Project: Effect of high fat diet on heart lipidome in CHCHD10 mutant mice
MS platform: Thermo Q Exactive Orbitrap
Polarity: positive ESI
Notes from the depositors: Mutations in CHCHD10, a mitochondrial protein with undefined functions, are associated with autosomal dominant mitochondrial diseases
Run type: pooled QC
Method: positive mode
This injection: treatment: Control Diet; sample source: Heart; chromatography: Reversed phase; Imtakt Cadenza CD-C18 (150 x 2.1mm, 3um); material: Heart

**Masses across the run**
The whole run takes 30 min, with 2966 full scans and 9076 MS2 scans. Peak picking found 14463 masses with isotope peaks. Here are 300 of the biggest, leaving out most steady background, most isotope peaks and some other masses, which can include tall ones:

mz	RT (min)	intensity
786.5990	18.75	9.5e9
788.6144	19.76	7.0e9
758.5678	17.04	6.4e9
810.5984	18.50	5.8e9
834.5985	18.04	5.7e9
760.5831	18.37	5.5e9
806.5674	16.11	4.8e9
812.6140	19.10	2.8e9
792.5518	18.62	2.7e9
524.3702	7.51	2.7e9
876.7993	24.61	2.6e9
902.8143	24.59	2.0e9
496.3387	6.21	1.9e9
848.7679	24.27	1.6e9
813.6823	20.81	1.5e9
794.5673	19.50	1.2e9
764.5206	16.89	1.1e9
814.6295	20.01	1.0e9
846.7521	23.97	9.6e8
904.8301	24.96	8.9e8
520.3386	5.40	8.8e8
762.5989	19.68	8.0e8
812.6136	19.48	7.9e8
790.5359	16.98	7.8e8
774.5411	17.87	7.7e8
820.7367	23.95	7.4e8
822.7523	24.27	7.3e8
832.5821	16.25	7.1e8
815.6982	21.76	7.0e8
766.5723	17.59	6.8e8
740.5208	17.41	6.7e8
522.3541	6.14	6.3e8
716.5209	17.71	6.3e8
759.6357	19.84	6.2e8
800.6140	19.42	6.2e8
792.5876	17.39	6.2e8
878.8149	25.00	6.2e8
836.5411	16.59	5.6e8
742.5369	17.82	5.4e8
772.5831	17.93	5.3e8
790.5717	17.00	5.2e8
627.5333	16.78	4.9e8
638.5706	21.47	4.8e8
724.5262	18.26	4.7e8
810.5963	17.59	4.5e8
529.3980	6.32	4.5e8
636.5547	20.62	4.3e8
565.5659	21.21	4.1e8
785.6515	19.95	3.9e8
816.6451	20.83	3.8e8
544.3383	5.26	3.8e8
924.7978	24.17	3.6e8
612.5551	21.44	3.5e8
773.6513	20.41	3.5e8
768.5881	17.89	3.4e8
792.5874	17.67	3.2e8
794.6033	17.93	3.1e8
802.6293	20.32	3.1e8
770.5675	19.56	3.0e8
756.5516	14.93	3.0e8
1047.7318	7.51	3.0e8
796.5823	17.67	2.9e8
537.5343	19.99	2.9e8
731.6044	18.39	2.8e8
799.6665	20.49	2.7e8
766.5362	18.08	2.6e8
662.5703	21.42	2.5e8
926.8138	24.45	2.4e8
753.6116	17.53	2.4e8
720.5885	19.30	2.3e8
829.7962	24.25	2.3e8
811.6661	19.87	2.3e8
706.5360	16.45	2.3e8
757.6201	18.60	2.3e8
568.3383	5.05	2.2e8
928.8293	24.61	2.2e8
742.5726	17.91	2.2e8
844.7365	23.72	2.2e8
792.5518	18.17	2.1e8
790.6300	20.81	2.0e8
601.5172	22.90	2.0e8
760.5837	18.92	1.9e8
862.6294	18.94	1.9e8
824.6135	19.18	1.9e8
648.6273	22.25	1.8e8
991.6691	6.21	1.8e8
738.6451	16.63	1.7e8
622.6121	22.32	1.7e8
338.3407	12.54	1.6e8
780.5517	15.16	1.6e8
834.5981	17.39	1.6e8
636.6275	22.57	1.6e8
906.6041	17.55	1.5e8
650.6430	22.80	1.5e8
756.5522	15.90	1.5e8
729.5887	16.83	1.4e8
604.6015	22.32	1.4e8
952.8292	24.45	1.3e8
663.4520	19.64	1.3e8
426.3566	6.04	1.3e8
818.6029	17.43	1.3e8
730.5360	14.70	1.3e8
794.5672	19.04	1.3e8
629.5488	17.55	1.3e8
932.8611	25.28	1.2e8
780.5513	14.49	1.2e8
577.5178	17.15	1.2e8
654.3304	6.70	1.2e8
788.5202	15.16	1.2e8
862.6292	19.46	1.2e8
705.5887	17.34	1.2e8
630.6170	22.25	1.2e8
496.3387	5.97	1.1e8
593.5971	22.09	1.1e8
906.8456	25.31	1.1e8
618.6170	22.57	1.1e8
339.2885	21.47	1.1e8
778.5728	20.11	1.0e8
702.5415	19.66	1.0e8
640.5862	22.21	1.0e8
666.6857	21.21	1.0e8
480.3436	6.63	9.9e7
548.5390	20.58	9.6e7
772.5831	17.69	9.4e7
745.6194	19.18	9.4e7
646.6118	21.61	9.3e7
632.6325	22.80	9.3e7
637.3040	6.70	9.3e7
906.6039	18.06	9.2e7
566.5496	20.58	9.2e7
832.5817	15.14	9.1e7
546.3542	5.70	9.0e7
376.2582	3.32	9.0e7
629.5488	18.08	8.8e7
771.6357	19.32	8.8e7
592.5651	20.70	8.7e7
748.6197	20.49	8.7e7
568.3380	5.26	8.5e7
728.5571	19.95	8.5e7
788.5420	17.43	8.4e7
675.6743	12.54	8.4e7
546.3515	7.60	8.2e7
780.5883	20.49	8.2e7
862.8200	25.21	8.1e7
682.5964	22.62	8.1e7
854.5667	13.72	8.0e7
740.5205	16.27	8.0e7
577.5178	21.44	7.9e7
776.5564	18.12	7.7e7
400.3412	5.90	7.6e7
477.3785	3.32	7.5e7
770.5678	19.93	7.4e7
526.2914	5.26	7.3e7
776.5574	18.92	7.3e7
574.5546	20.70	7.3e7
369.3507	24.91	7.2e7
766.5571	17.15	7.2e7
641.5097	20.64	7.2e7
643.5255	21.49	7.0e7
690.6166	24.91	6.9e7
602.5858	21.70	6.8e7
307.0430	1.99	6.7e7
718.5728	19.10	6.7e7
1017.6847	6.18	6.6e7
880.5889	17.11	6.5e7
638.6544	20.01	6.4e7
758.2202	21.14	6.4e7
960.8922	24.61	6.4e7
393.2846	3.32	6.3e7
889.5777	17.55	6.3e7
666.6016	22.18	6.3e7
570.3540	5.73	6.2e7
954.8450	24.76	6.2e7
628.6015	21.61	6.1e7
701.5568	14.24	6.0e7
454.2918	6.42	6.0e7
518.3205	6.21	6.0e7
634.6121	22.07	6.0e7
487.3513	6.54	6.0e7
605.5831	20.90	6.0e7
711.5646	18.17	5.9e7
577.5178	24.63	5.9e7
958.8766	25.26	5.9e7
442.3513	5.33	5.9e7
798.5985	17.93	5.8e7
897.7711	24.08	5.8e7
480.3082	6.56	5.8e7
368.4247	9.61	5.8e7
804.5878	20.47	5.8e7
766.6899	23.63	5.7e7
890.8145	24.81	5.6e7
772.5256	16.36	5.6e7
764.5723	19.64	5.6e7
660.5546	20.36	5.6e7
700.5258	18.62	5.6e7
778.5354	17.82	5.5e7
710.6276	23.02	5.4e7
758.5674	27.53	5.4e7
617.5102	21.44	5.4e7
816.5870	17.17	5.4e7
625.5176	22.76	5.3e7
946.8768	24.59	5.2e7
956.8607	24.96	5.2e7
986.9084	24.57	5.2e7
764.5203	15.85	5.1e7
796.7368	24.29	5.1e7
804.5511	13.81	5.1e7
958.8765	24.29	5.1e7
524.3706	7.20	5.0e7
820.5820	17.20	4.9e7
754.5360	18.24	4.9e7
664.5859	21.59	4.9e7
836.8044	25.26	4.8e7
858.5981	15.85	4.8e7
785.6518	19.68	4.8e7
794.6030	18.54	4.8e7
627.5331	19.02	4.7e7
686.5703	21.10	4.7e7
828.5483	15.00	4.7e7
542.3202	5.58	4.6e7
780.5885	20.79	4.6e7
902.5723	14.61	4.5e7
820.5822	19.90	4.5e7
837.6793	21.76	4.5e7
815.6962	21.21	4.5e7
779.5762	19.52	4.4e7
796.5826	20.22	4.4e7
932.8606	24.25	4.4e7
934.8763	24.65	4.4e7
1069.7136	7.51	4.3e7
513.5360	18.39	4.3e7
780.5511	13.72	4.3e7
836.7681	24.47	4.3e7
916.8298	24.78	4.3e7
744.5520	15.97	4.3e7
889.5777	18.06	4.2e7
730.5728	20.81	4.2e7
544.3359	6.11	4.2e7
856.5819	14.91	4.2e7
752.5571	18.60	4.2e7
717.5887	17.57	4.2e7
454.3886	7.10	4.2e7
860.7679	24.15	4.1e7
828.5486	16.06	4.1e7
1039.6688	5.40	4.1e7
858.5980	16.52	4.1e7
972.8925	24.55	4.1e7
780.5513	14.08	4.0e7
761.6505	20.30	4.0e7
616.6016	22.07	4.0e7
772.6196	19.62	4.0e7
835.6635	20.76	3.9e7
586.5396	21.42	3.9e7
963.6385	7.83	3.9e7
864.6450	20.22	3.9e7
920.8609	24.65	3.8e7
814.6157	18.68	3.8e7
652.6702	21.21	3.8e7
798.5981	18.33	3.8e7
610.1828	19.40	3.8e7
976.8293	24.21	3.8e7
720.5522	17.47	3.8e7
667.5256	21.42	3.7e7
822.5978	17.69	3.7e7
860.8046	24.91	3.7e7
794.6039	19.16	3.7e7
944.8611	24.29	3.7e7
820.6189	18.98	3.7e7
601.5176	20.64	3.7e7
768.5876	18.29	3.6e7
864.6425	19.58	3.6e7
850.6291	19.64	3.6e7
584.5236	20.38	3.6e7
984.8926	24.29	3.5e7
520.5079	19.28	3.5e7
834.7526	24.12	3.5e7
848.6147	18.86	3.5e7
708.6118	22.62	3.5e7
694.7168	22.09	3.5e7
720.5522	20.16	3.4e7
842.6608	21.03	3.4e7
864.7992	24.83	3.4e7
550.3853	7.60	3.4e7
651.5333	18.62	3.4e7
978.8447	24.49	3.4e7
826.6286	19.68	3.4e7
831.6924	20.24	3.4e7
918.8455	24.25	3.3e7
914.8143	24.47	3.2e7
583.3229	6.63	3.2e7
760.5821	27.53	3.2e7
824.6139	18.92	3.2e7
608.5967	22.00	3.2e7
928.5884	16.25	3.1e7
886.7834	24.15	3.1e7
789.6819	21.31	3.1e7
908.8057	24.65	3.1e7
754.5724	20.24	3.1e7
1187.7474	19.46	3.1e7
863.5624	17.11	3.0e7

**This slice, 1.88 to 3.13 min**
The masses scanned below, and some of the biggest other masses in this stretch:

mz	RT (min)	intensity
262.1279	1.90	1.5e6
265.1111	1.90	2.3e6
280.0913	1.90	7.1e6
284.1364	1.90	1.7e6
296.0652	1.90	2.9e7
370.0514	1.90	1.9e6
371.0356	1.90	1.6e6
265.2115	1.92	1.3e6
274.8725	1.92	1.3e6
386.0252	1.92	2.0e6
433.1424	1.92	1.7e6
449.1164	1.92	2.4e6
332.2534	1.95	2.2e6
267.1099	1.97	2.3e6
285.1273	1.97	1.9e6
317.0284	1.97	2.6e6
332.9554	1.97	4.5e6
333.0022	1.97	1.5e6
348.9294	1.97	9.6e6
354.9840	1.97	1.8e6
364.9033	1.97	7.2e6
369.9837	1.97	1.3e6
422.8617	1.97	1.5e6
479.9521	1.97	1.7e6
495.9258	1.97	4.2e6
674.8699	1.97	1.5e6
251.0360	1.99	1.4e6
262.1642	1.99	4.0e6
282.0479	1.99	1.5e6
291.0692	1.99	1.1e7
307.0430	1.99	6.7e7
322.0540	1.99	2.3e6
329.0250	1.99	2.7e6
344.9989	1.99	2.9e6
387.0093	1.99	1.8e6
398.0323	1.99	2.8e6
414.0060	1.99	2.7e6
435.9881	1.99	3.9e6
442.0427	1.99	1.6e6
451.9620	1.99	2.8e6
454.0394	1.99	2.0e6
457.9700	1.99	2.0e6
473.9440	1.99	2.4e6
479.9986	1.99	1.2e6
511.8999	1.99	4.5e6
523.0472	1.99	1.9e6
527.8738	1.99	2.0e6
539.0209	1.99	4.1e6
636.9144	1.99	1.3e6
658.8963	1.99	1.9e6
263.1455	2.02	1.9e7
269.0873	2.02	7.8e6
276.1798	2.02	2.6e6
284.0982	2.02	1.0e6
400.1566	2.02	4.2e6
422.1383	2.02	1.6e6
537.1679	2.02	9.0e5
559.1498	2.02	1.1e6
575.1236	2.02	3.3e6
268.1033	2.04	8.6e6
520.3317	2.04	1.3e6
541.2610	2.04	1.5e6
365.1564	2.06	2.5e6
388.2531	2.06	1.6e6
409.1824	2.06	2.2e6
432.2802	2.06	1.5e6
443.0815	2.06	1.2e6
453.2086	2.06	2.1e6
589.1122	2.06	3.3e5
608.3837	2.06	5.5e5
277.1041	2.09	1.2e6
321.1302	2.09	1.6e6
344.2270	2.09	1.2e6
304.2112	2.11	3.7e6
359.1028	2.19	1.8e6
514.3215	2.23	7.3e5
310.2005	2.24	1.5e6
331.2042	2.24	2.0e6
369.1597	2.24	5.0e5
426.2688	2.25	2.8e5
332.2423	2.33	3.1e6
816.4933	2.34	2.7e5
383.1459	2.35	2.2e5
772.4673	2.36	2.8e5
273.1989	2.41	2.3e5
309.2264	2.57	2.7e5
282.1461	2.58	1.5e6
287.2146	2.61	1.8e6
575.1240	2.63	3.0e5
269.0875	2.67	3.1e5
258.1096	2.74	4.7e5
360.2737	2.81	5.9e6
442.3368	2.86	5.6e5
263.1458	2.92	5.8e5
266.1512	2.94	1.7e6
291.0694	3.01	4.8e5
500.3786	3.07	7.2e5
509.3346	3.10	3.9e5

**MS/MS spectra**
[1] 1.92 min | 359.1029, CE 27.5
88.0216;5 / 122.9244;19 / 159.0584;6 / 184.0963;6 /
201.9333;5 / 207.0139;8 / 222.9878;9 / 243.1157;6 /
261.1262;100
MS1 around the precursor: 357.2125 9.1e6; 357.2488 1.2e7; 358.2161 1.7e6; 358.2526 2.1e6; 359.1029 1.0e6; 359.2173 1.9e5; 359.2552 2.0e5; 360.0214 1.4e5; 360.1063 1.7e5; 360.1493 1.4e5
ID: Likely formula C11H23N2O7PS ([M+H]+, ion C11H24N2O7PS+). Estimated probability 0.99.
Candidates for C11H23N2O7PS [M+H]+, with the chance of each: Phosphopantetheine, CC(C)(COP(=O)(O)O)C(O)C(=O)NCCC(=O)NCCS (45%); 4'-Phosphopantetheine, CC(C)(COO[PH](=O)O)C(O)C(=O)NCCC(=O)NCCS (9%); none of these (46%)
Annotated peaks: 88.0216 = C3H6NS+; 159.0584 = C6H11N2OS+; 184.0963 = C9H14NO3+; 261.1262 = C11H21N2O3S+

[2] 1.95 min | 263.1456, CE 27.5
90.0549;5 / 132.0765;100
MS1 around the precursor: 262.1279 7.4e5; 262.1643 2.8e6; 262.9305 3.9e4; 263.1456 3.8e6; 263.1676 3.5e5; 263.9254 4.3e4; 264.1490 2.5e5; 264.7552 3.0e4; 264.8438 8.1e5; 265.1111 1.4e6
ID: Ion formula C8H19N6O4+; adduct and structure open. Estimated probability 1.00.
Annotated peaks: 90.0549 = C3H8NO2+; 132.0765 = C4H10N3O2+

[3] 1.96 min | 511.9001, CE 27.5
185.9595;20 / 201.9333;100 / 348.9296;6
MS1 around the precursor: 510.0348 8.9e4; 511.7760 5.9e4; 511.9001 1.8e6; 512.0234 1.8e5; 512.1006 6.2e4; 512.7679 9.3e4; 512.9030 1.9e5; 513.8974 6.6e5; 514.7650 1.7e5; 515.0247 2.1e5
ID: Likely inorganic or metal-containing ion. Estimated probability 0.80.

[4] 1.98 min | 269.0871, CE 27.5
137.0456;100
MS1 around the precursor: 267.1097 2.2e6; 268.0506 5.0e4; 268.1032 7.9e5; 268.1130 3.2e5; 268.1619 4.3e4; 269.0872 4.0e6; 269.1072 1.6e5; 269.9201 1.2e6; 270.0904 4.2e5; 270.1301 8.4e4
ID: Best structure, with high confidence: Inosine, O=c1nc[nH]c2c1ncn2C1OC(CO)C(O)C1O (C10H12N4O5, [M+H]+). Estimated probability 0.90. Class: Purine nucleosides.
Candidates for C10H12N4O5 [M+H]+, with the chance of each: Inosine, O=c1nc[nH]c2c1ncn2C1OC(CO)C(O)C1O (90%); none of these (10%)
Annotated peaks: 137.0456 = C5H5N4O+

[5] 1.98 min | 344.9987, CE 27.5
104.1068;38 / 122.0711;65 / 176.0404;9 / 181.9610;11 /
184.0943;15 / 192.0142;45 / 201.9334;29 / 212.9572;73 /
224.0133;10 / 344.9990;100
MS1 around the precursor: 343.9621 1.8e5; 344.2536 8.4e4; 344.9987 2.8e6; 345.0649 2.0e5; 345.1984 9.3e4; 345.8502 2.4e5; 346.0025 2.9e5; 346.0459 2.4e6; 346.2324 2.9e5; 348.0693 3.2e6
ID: Neutral losses: C5H8O4 to 212.9572. Low-mass fragments fit 122.0711 C6H8N3+, 104.1068 C5H14NO+. Often a marker: 104.1068 (choline); isomers are possible. No formula scored well. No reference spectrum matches.

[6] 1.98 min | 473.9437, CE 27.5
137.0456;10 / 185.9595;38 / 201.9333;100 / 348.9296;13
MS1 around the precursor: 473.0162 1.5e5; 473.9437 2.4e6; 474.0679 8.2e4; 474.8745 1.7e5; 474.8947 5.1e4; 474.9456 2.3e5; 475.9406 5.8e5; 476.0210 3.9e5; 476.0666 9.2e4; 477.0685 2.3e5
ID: Likely inorganic or metal-containing ion. Estimated probability 0.80.

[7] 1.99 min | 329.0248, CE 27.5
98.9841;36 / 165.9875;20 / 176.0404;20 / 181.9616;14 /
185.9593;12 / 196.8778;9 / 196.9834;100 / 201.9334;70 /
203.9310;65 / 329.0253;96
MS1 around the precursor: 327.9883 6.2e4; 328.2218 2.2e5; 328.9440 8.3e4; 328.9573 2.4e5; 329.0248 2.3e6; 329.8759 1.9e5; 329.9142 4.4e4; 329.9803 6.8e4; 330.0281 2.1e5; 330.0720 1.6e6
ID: Likely inorganic or metal-containing ion. Estimated probability 0.80.

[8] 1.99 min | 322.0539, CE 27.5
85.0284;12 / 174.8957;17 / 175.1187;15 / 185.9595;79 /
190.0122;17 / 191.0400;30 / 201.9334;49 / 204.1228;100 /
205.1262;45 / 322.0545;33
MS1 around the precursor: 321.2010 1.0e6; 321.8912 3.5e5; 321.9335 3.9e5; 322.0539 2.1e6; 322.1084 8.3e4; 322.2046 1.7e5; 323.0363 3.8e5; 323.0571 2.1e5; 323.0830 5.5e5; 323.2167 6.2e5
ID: Neutral losses: C5H8O4 to 190.0122. Low-mass fragments fit 85.0284 C4H5O2+. No formula scored well. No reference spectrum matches.

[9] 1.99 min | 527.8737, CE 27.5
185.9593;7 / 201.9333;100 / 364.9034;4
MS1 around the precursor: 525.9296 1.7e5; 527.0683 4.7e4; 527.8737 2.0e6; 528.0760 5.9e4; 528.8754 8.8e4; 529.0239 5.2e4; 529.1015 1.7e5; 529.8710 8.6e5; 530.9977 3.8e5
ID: Likely inorganic or metal-containing ion. Estimated probability 0.80.

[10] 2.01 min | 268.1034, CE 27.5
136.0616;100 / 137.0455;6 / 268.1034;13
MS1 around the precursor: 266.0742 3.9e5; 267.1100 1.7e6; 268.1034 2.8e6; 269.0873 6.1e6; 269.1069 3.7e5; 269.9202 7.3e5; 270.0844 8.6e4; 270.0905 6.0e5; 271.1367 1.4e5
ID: [M+H]+ of C10H13N5O4; a weak lead is Adenosine, Nc1ncnc2c1ncn2C1OC(CO)C(O)C1O or something close to it. Estimated probability 0.52.
Candidates for C10H13N5O4 [M+H]+, with the chance of each: Adenosine, Nc1ncnc2c1ncn2C1OC(CO)C(O)C1O (34%); 2-(hydroxymethyl)-5-(2-imino-1H-purin-9-yl)oxolane-3,4-diol, N=c1nc2c(c[nH]1)ncn2C1OC(CO)C(O)C1O (4%); none of these (62%)
Annotated peaks: 136.0616 = C5H6N5+; 137.0455 = C5H5N4O+; 268.1034 = C10H14N5O4+ (precursor)

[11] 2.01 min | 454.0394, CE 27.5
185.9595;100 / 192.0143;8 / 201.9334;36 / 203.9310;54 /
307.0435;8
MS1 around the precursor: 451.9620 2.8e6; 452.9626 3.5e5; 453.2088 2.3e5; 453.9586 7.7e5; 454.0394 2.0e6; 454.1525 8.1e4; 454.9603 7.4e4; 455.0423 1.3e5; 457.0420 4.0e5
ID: Likely inorganic or metal-containing ion. Estimated probability 0.80.

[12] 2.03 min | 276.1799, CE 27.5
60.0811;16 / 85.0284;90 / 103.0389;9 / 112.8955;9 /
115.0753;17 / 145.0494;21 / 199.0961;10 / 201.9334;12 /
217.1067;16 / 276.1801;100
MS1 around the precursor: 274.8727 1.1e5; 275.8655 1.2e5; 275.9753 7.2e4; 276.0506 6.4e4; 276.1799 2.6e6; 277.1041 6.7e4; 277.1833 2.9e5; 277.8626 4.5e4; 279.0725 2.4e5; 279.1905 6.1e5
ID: Lipid: CAR 6:0;O (C13H25NO5, [M+H]+).
Annotated peaks: 60.0811 = C3H10N+; 85.0284 = C4H5O2+; 103.0389 = C4H7O3+; 115.0753 = C6H11O2+; 145.0494 = C6H9O4+; 199.0961 = C10H15O4+; 217.1067 = C10H17O5+; 276.1801 = C13H26NO5+ (precursor)

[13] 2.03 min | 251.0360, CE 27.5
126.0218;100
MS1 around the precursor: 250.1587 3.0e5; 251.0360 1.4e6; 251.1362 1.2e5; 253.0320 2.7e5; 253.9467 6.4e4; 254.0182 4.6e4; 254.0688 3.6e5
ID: Tentative composition C4H15N2O6S2+. Estimated probability 0.81.
Annotated peaks: 126.0218 = C2H8NO3S+

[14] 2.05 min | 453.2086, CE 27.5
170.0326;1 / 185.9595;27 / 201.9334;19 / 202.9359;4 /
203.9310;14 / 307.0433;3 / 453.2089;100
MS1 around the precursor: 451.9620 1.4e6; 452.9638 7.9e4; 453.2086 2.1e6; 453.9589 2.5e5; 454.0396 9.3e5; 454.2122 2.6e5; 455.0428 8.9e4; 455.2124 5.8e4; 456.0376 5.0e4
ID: Ion formula C18H38KO10+; adduct and structure open. Another ion of the same compound would help confirm this.

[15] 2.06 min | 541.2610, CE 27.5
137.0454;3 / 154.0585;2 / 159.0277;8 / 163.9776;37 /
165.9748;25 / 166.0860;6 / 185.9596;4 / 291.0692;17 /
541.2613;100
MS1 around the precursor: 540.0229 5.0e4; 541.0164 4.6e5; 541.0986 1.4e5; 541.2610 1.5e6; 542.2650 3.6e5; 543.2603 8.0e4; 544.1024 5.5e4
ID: Ion formula C22H46KO12+; adduct and structure open. Another ion of the same compound would help confirm this.

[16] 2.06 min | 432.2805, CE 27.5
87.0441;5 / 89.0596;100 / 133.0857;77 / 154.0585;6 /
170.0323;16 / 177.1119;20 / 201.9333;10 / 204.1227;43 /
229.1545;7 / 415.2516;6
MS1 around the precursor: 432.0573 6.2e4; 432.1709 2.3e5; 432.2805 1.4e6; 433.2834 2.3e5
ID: Ion formula C18H42NO10+; adduct and structure open. Estimated probability 1.00. Class: Organooxygen compounds.
Annotated peaks: 87.0441 = C4H7O2+; 89.0596 = C4H9O2+; 133.0857 = C6H13O3+; 177.1119 = C8H17O4+; 204.1227 = C9H18NO4+; 415.2516 = C18H39O10+

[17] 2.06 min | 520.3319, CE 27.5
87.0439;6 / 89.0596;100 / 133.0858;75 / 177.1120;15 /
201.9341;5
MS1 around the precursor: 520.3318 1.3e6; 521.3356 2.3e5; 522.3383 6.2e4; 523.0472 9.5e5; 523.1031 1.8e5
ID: [M+NH4]+, C22H46O12, OCCOCCOCCOCCOCCOCCOCCOCCOCCOCCOCCO, undecaethylene glycol [level 2]. Class: Organic oxygen compounds > Organooxygen compounds.
Annotated peaks: 87.0439 = C4H7O2+; 89.0596 = C4H9O2+; 133.0858 = C6H13O3+; 177.1120 = C8H17O4+

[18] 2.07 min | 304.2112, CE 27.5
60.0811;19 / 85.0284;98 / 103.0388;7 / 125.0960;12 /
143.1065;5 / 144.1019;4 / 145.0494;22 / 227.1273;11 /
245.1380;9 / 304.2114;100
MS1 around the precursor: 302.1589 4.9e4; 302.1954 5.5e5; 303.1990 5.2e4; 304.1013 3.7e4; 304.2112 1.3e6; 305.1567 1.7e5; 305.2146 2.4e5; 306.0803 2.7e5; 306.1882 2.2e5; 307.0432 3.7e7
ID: Fragments are those of a acylcarnitine. Mass fits CAR 8:0;O, C15H29NO5, as [M+H]+.
Annotated peaks: 60.0811 = C3H10N+; 85.0284 = C4H5O2+; 103.0388 = C4H7O3+; 125.0960 = C8H13O+; 143.1065 = C8H15O2+; 144.1019 = C7H14NO2+; 145.0494 = C6H9O4+; 227.1273 = C12H19O4+; 245.1380 = C12H21O5+; 304.2114 = C15H30NO5+ (precursor)

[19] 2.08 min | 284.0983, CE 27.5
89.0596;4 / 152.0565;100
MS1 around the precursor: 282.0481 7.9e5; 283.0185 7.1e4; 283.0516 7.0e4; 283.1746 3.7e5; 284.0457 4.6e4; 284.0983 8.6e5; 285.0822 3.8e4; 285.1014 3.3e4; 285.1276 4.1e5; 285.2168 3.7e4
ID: [M+H]+ of C10H13N5O5; a weak lead is Guanosine, Nc1nc2c(ncn2C2OC(CO)C(O)C2O)c(=O)[nH]1 or something close to it. Estimated probability 0.56.
Candidates for C10H13N5O5 [M+H]+, with the chance of each: Guanosine, Nc1nc2c(ncn2C2OC(CO)C(O)C2O)c(=O)[nH]1 (8%); O=c1[nH]c(NC2OCC(O)C(O)C2O)nc2nc[nH]c12 (6%); Nc1nc2nc[nH]c2c(=O)n1C1OCC(O)C(O)C1O (5%); none of these (81%)
Annotated peaks: 89.0596 = C4H9O2+; 152.0565 = C5H6N5O+

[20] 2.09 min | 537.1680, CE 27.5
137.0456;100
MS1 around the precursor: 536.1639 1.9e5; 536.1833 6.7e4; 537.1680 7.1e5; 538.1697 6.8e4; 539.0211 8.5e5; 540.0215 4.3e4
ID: Elutes with scan 4, and the two masses fit one molecule, C10H12N4O5, as [M+H]+ there and [2M+H]+ here. [2M+H]+ of C10H12N4O5, probably Inosine, O=c1nc[nH]c2c1ncn2C1OC(CO)C(O)C1O. Estimated probability 0.79. Class: Purine nucleosides. Another ion of the same compound would help confirm this.
Annotated peaks: 137.0456 = C5H5N4O+

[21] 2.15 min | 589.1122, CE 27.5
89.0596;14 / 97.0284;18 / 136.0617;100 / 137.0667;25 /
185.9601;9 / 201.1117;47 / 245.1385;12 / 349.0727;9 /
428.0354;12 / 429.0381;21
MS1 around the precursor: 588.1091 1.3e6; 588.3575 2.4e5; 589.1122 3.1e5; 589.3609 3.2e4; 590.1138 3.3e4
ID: [M+H]+ of C17H27N5O14P2; a weak lead is CCOC1OC(COP(=O)(O)OP(=O)(O)OCC2OC(n3cnc4c(N)ncnc43)C(O)C2O)C(O)C1O or something close to it. Estimated probability 0.65. Class: Purine nucleotides. The selected precursor is its M+1 isotope peak.

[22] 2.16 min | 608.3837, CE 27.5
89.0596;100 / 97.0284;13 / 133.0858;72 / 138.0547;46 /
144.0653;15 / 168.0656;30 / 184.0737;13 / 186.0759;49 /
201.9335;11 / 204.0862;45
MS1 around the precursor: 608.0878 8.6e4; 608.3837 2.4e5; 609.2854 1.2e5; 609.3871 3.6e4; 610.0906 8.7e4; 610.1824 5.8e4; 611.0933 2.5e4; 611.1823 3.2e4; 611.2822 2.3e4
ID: Tentative composition C26H58NO14+. Estimated probability 0.71.
Annotated peaks: 89.0596 = C4H9O2+; 97.0284 = C5H5O2+; 133.0858 = C6H13O3+; 168.0656 = C8H10NO3+; 186.0759 = C8H12NO4+; 204.0862 = C8H14NO5+

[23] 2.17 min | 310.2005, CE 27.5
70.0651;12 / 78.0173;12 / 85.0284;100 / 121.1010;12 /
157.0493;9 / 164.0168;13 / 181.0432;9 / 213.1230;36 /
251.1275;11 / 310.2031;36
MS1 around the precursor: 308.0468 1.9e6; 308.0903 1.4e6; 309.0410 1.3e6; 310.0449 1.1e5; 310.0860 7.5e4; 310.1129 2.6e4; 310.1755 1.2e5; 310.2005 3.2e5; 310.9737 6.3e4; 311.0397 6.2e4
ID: Tentatively the lipid CAR 10:3 (C17H27NO4, [M+H]+). Estimated probability 0.58. The spectrum may be mixed.
Annotated peaks: 70.0651 = C4H8N+; 85.0284 = C4H5O2+; 121.1010 = C9H13+; 157.0493 = C7H9O4+; 251.1275 = C14H19O4+; 310.2031 = C17H28NO4+ (precursor)

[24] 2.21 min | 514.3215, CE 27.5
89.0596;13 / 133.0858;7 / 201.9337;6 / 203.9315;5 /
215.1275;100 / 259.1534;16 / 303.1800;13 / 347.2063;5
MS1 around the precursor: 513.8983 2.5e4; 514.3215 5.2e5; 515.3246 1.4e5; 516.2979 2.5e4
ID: Likely formula C23H44O11 ([M+NH4]+, ion C23H48NO11+). Estimated probability 0.88.
Candidates for C23H44O11 [M+NH4]+, with the chance of each: O=C(O)CCCCCCCC(=O)OCCOCCOCCOCCOCCOCCOCCO (in silico) (15%); O=C(CCCCCCCC(=O)OCCOCCOCCOCCO)OCCOCCOCCO (in silico) (7%); none of these (78%)
Annotated peaks: 89.0596 = C4H9O2+; 133.0858 = C6H13O3+; 215.1275 = C11H19O4+; 259.1534 = C13H23O5+

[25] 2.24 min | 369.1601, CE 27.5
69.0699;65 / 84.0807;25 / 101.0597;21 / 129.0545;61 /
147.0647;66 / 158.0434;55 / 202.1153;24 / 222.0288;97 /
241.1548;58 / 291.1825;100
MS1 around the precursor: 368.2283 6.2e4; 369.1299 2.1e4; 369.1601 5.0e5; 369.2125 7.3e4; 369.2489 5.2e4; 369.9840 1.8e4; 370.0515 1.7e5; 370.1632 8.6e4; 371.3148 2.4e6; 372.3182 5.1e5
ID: Ion formula C16H30KN2O3S+; adduct and structure open. Another ion of the same compound would help confirm this.

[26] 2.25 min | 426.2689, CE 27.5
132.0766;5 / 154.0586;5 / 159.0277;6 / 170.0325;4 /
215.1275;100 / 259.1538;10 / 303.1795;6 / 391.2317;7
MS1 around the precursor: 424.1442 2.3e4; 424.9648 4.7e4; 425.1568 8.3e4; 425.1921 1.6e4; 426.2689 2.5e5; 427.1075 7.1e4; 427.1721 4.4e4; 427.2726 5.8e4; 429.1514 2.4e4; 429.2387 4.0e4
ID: Likely formula C19H36O9 ([M+NH4]+, ion C19H40NO9+). Estimated probability 0.88.
Candidates for C19H36O9 [M+NH4]+, with the chance of each: O=C(O)CCCCCCCC(=O)OCCOCCOCCOCCOCCO (in silico) (16%); none of these (84%)
Annotated peaks: 159.0277 = C6H7O5+; 215.1275 = C11H19O4+; 391.2317 = C19H35O8+

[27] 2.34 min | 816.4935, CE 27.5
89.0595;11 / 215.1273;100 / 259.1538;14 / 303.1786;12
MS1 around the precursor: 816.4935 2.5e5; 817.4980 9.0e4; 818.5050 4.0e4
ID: Tentative composition C38H74NO17+. Estimated probability 0.66.
Candidates for C38H70O17 [M+NH4]+, with the chance of each: O=C(O)CCCCCCCC(=O)OCCOCCOCCOCCOCCOCCOCCOCCOCCOCCOC(=O)CCCCCCCC(=O)O (in silico) (20%); none of these (80%)
Annotated peaks: 89.0595 = C4H9O2+; 215.1273 = C11H19O4+; 259.1538 = C13H23O5+; 303.1786 = C15H27O6+

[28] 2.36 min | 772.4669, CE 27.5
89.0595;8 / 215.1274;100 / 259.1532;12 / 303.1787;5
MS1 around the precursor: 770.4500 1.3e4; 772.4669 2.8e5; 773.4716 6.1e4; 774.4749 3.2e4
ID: Tentative composition C36H70NO16+. Estimated probability 0.54.
Candidates for C36H66O16 [M+NH4]+, with the chance of each: O=C(O)CCCCCCCC(=O)OCCOCCOCCOCCOCCOCCOCCOCCOCCOC(=O)CCCCCCCC(=O)O (in silico) (15%); none of these (85%)
Annotated peaks: 89.0595 = C4H9O2+; 215.1274 = C11H19O4+; 259.1532 = C13H23O5+; 303.1787 = C15H27O6+

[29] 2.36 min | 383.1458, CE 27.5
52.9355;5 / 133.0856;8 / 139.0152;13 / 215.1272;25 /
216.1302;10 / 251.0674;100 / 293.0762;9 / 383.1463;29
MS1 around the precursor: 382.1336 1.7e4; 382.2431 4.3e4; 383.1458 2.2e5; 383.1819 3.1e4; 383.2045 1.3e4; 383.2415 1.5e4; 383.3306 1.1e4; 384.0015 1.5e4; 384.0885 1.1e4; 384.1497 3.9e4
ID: Tentative composition C20H24NaO6+. Estimated probability 0.71.
Annotated peaks: 133.0856 = C6H13O3+; 215.1272 = C11H19O4+; 251.0674 = C14H12NaO3+; 383.1463 = C20H24NaO6+ (precursor)

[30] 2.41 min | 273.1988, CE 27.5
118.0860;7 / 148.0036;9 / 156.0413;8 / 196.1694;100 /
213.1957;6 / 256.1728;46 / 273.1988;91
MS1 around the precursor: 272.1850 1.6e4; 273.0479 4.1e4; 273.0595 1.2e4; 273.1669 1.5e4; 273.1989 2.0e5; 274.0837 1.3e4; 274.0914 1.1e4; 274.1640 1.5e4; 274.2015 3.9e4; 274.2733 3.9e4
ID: Neutral losses: NH3 to 256.1728. Formula candidates: C14H29N2OS+, score 0.33. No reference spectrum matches.

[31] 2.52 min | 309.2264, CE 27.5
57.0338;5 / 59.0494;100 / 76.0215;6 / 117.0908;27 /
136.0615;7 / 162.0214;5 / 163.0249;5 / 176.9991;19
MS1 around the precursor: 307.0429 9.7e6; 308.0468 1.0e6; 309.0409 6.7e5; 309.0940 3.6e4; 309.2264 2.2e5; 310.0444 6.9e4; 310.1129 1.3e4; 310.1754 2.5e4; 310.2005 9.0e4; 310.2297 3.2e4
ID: Tentative composition C15H33O6+. The call may need more than this one scan. Estimated probability 0.84. The spectrum may be mixed.
Annotated peaks: 57.0338 = C3H5O+; 59.0494 = C3H7O+; 117.0908 = C6H13O2+

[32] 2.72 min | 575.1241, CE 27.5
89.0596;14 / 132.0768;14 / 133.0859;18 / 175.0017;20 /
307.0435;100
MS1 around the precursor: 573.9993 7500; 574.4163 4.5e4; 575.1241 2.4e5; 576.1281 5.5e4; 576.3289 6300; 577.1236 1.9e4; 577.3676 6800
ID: Low-mass fragments fit 133.0859 C6H13O3+, 89.0596 C4H9O2+. Often a marker: 133.0859 (polyethylene glycol unit); isomers are possible. No formula scored well. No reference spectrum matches.

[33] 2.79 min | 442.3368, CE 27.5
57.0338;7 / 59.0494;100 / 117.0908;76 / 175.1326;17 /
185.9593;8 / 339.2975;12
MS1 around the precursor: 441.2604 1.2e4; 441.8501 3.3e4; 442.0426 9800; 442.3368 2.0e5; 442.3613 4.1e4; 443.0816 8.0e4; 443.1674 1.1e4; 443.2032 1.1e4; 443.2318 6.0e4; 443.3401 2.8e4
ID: [M+NH4]+ of C21H44O8, probably PPG (7), CC(O)COC(C)COC(C)COC(C)COC(C)COC(C)COC(C)CO. Estimated probability 0.84.
Candidates for C21H44O8 [M+NH4]+, with the chance of each: PPG (7), CC(O)COC(C)COC(C)COC(C)COC(C)COC(C)COC(C)CO (84%); CC(O)COCC(C)OCC(C)OCC(C)OCC(C)OCC(C)OCC(C)O (3%); none of these (13%)
Annotated peaks: 57.0338 = C3H5O+; 59.0494 = C3H7O+; 117.0908 = C6H13O2+; 175.1326 = C9H19O3+

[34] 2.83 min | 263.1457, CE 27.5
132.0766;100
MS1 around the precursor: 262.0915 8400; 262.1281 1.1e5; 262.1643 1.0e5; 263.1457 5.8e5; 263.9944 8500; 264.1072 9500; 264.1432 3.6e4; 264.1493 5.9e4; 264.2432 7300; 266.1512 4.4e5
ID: Ion formula C8H19N6O4+; adduct and structure open. Estimated probability 1.00.
Annotated peaks: 132.0766 = C4H10N3O2+

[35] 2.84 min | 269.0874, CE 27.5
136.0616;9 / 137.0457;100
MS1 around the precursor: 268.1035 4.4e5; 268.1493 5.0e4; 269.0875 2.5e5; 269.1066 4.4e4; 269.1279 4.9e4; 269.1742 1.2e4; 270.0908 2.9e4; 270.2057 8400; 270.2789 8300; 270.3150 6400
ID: Ion formula C10H13N4O5+; adduct and structure open. Estimated probability 0.99.
Candidates for C10H12N4O5 [M+H]+, with the chance of each: Inosine, O=c1nc[nH]c2c1ncn2C1OC(CO)C(O)C1O (14%); Allopurinol riboside, OCC1OC(n2ncc3c(O)ncnc32)C(O)C1O (11%); none of these (75%)
Annotated peaks: 137.0457 = C5H5N4O+

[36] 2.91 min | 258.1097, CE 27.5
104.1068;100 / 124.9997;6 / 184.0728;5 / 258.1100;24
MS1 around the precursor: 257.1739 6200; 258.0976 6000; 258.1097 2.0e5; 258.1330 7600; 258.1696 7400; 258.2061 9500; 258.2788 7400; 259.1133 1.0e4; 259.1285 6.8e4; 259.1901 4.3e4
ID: [M+H]+ of Glycero-3-phosphocholine (C8H20NO6P); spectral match. C[N+](C)(C)CCOP(=O)([O-])OCC(O)CO. Class: Lipids and lipid-like molecules / Glycerophospholipids.
Annotated peaks: 104.1068 = C5H14NO+; 124.9997 = C2H6O4P+; 258.1100 = C8H21NO6P+ (precursor)

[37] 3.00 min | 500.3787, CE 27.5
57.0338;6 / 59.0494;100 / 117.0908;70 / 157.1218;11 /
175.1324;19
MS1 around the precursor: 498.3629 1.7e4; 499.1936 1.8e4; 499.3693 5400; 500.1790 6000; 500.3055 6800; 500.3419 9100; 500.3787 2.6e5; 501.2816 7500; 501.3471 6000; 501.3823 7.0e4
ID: [M+NH4]+ of C24H50O9, probably PPG (8), CC(O)COC(C)COC(C)COC(C)COC(C)COC(C)COC(C)COC(C)CO. Estimated probability 0.72. Class: Organooxygen compounds.
Candidates for C24H50O9 [M+NH4]+, with the chance of each: PPG (8), CC(O)COC(C)COC(C)COC(C)COC(C)COC(C)COC(C)COC(C)CO (72%); CC(O)COC(C)COC(C)COC(C)COCC(C)OCC(C)OCC(C)OCC(C)O (6%); none of these (22%)
Annotated peaks: 57.0338 = C3H5O+; 59.0494 = C3H7O+; 117.0908 = C6H13O2+; 157.1218 = C9H17O2+; 175.1324 = C9H19O3+

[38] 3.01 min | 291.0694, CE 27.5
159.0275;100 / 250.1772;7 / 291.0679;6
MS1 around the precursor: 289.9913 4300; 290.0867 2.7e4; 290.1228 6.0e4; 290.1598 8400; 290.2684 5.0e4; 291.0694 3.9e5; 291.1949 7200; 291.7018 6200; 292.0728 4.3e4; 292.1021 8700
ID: [M+Na]+ of C10H12N4O5; a weak lead is Inosine, O=c1nc[nH]c2c1ncn2C1OC(CO)C(O)C1O or something close to it. Estimated probability 0.52.
Candidates for C10H12N4O5 [M+Na]+, with the chance of each: Inosine, O=c1nc[nH]c2c1ncn2C1OC(CO)C(O)C1O (41%); O=c1ncn(C2OC(CO)C(O)C2O)c2nc[nH]c12 (4%); O=c1nc2nc[nH]c2cn1C1OC(CO)C(O)C1O (3%); none of these (52%)
Annotated peaks: 159.0275 = C5H4N4NaO+; 291.0679 = C10H12N4NaO5+ (precursor)

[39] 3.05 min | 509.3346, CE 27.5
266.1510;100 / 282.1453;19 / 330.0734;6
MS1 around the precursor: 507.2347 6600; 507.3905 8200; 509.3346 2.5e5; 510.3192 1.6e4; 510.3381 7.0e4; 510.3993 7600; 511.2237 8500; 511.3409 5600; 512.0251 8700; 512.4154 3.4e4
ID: Formula candidates: C24H50N2O7P+, score 0.16. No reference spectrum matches.

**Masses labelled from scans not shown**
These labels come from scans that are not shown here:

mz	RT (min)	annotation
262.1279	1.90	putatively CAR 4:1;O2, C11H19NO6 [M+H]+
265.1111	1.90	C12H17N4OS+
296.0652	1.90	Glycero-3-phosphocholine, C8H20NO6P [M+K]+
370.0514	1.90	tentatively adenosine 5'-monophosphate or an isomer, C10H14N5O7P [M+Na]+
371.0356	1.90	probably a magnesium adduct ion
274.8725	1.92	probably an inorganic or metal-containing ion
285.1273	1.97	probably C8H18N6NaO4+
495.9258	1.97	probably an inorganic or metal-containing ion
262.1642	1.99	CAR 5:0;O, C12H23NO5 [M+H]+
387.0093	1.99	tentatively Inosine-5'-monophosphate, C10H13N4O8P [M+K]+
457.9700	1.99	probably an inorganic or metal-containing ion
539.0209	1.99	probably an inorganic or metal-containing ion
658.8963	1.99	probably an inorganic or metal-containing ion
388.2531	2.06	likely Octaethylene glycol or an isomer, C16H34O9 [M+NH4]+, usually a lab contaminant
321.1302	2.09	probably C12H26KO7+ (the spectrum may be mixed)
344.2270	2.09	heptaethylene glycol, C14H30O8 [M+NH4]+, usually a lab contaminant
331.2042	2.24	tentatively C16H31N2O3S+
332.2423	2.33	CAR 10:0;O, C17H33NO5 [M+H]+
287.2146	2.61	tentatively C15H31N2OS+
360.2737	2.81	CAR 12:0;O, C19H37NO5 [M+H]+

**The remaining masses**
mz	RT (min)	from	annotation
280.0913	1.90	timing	probably [M+Na]+ of the molecule that gives 296.0652 (Glycero-3-phosphocholine)
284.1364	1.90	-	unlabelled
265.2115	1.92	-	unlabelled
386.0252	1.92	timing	probably [M+K]+ of the molecule that gives 370.0514 (tentatively adenosine 5'-monophosphate or an isomer)
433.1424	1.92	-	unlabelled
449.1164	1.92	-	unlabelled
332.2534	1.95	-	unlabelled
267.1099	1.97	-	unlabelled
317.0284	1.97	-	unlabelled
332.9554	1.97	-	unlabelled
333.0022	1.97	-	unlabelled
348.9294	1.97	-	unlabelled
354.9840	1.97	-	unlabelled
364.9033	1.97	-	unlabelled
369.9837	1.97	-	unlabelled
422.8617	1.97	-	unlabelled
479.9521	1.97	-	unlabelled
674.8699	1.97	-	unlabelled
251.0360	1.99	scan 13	tentatively C4H15N2O6S2+
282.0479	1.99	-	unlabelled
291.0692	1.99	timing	probably [M+Na]+ of the molecule that gives 269.0873 (Inosine)
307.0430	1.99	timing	probably [M+K]+ of the molecule that gives 269.0873 (Inosine)
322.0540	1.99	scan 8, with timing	probably [M+K]+ of the molecule that gives 284.0982 (tentatively Guanosine or an isomer)
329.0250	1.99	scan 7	probably an inorganic or metal-containing ion
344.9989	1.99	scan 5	unlabelled
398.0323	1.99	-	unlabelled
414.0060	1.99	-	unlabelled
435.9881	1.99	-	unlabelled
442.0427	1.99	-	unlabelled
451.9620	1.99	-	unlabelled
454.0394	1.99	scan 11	probably an inorganic or metal-containing ion
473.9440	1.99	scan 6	probably an inorganic or metal-containing ion
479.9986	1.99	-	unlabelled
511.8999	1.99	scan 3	probably an inorganic or metal-containing ion
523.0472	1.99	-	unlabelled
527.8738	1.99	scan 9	probably an inorganic or metal-containing ion
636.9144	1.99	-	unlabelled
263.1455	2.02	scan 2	C8H19N6O4+
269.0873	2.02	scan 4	Inosine, C10H12N4O5 [M+H]+
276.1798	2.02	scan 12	CAR 6:0;O, C13H25NO5 [M+H]+
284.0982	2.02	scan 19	tentatively Guanosine or an isomer, C10H13N5O5 [M+H]+
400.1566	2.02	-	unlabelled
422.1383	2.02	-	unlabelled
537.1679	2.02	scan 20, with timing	probably [2M+H]+ of the molecule that gives 269.0873 (Inosine)
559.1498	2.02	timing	probably [2M+Na]+ of the molecule that gives 269.0873 (Inosine)
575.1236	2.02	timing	probably [2M+K]+ of the molecule that gives 269.0873 (Inosine)
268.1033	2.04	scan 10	tentatively Adenosine or an isomer, C10H13N5O4 [M+H]+
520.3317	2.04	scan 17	putatively undecaethylene glycol, C22H46O12 [M+NH4]+, usually a lab contaminant
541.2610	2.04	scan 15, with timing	probably [M+K]+ of the molecule that gives 520.3317 (putatively undecaethylene glycol), usually a lab contaminant
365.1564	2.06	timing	probably [M+K]+ of the molecule that gives 344.2270 (heptaethylene glycol), usually a lab contaminant
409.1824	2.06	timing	probably [M+K]+ of the molecule that gives 388.2531 (likely Octaethylene glycol or an isomer), usually a lab contaminant
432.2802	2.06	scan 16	C18H42NO10+
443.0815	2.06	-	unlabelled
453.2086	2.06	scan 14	probably C18H38KO10+
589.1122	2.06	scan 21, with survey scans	probably an isotope peak of 588.1091
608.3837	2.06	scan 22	tentatively C26H58NO14+
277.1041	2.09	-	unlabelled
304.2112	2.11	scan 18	CAR 8:0;O, C15H29NO5 [M+H]+
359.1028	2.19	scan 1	probably C11H23N2O7PS [M+H]+
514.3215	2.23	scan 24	probably C23H44O11 [M+NH4]+
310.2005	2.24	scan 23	tentatively CAR 10:3, C17H27NO4 [M+H]+ (the spectrum may be mixed)
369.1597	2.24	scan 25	probably C16H30KN2O3S+
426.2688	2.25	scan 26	probably C19H36O9 [M+NH4]+
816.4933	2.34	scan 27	tentatively C38H74NO17+
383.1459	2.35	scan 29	tentatively C20H24NaO6+
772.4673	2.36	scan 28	tentatively C36H70NO16+
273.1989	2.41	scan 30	unlabelled
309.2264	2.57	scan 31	tentatively C15H33O6+ (the spectrum may be mixed)
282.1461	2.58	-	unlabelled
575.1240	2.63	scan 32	unlabelled
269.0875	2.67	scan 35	C10H13N4O5+
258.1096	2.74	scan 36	putatively Glycero-3-phosphocholine, C8H20NO6P [M+H]+
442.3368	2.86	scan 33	likely PPG (7), C21H44O8 [M+NH4]+, usually a lab contaminant
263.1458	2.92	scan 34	C8H19N6O4+
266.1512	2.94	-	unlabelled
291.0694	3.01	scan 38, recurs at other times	tentatively Inosine or an isomer, C10H12N4O5 [M+Na]+ (perhaps background, or a peak's tail)
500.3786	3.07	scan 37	likely PPG (8), C24H50O9 [M+NH4]+, usually a lab contaminant
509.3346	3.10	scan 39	unlabelled

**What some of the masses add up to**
- At 1.90 min, 2 masses probably come from one molecule, Glycero-3-phosphocholine (C8H20NO6P): 296.0652 [M+K]+ and 280.0913 [M+Na]+.
- At 1.90 min, 2 masses probably come from one molecule, tentatively adenosine 5'-monophosphate or an isomer (C10H14N5O7P): 370.0514 [M+Na]+ and 386.0252 [M+K]+.
- At 2.02 min, 6 masses probably come from one molecule, Inosine (C10H12N4O5): 269.0873 [M+H]+, 291.0692 [M+Na]+, 307.0430 [M+K]+, 537.1679 [2M+H]+, 559.1498 [2M+Na]+ and 575.1236 [2M+K]+.
- At 2.02 min, 2 masses probably come from one molecule, tentatively Guanosine or an isomer (C10H13N5O5): 284.0982 [M+H]+ and 322.0540 [M+K]+.
- At 2.04 min, 2 masses probably come from one molecule, putatively undecaethylene glycol (C22H46O12), usually a lab contaminant: 520.3317 [M+NH4]+ and 541.2610 [M+K]+.
- At 2.06 min, 2 masses probably come from one molecule, likely Octaethylene glycol or an isomer (C16H34O9), usually a lab contaminant: 388.2531 [M+NH4]+ and 409.1824 [M+K]+.
- At 2.09 min, 2 masses probably come from one molecule, heptaethylene glycol (C14H30O8), usually a lab contaminant: 344.2270 [M+NH4]+ and 365.1564 [M+K]+.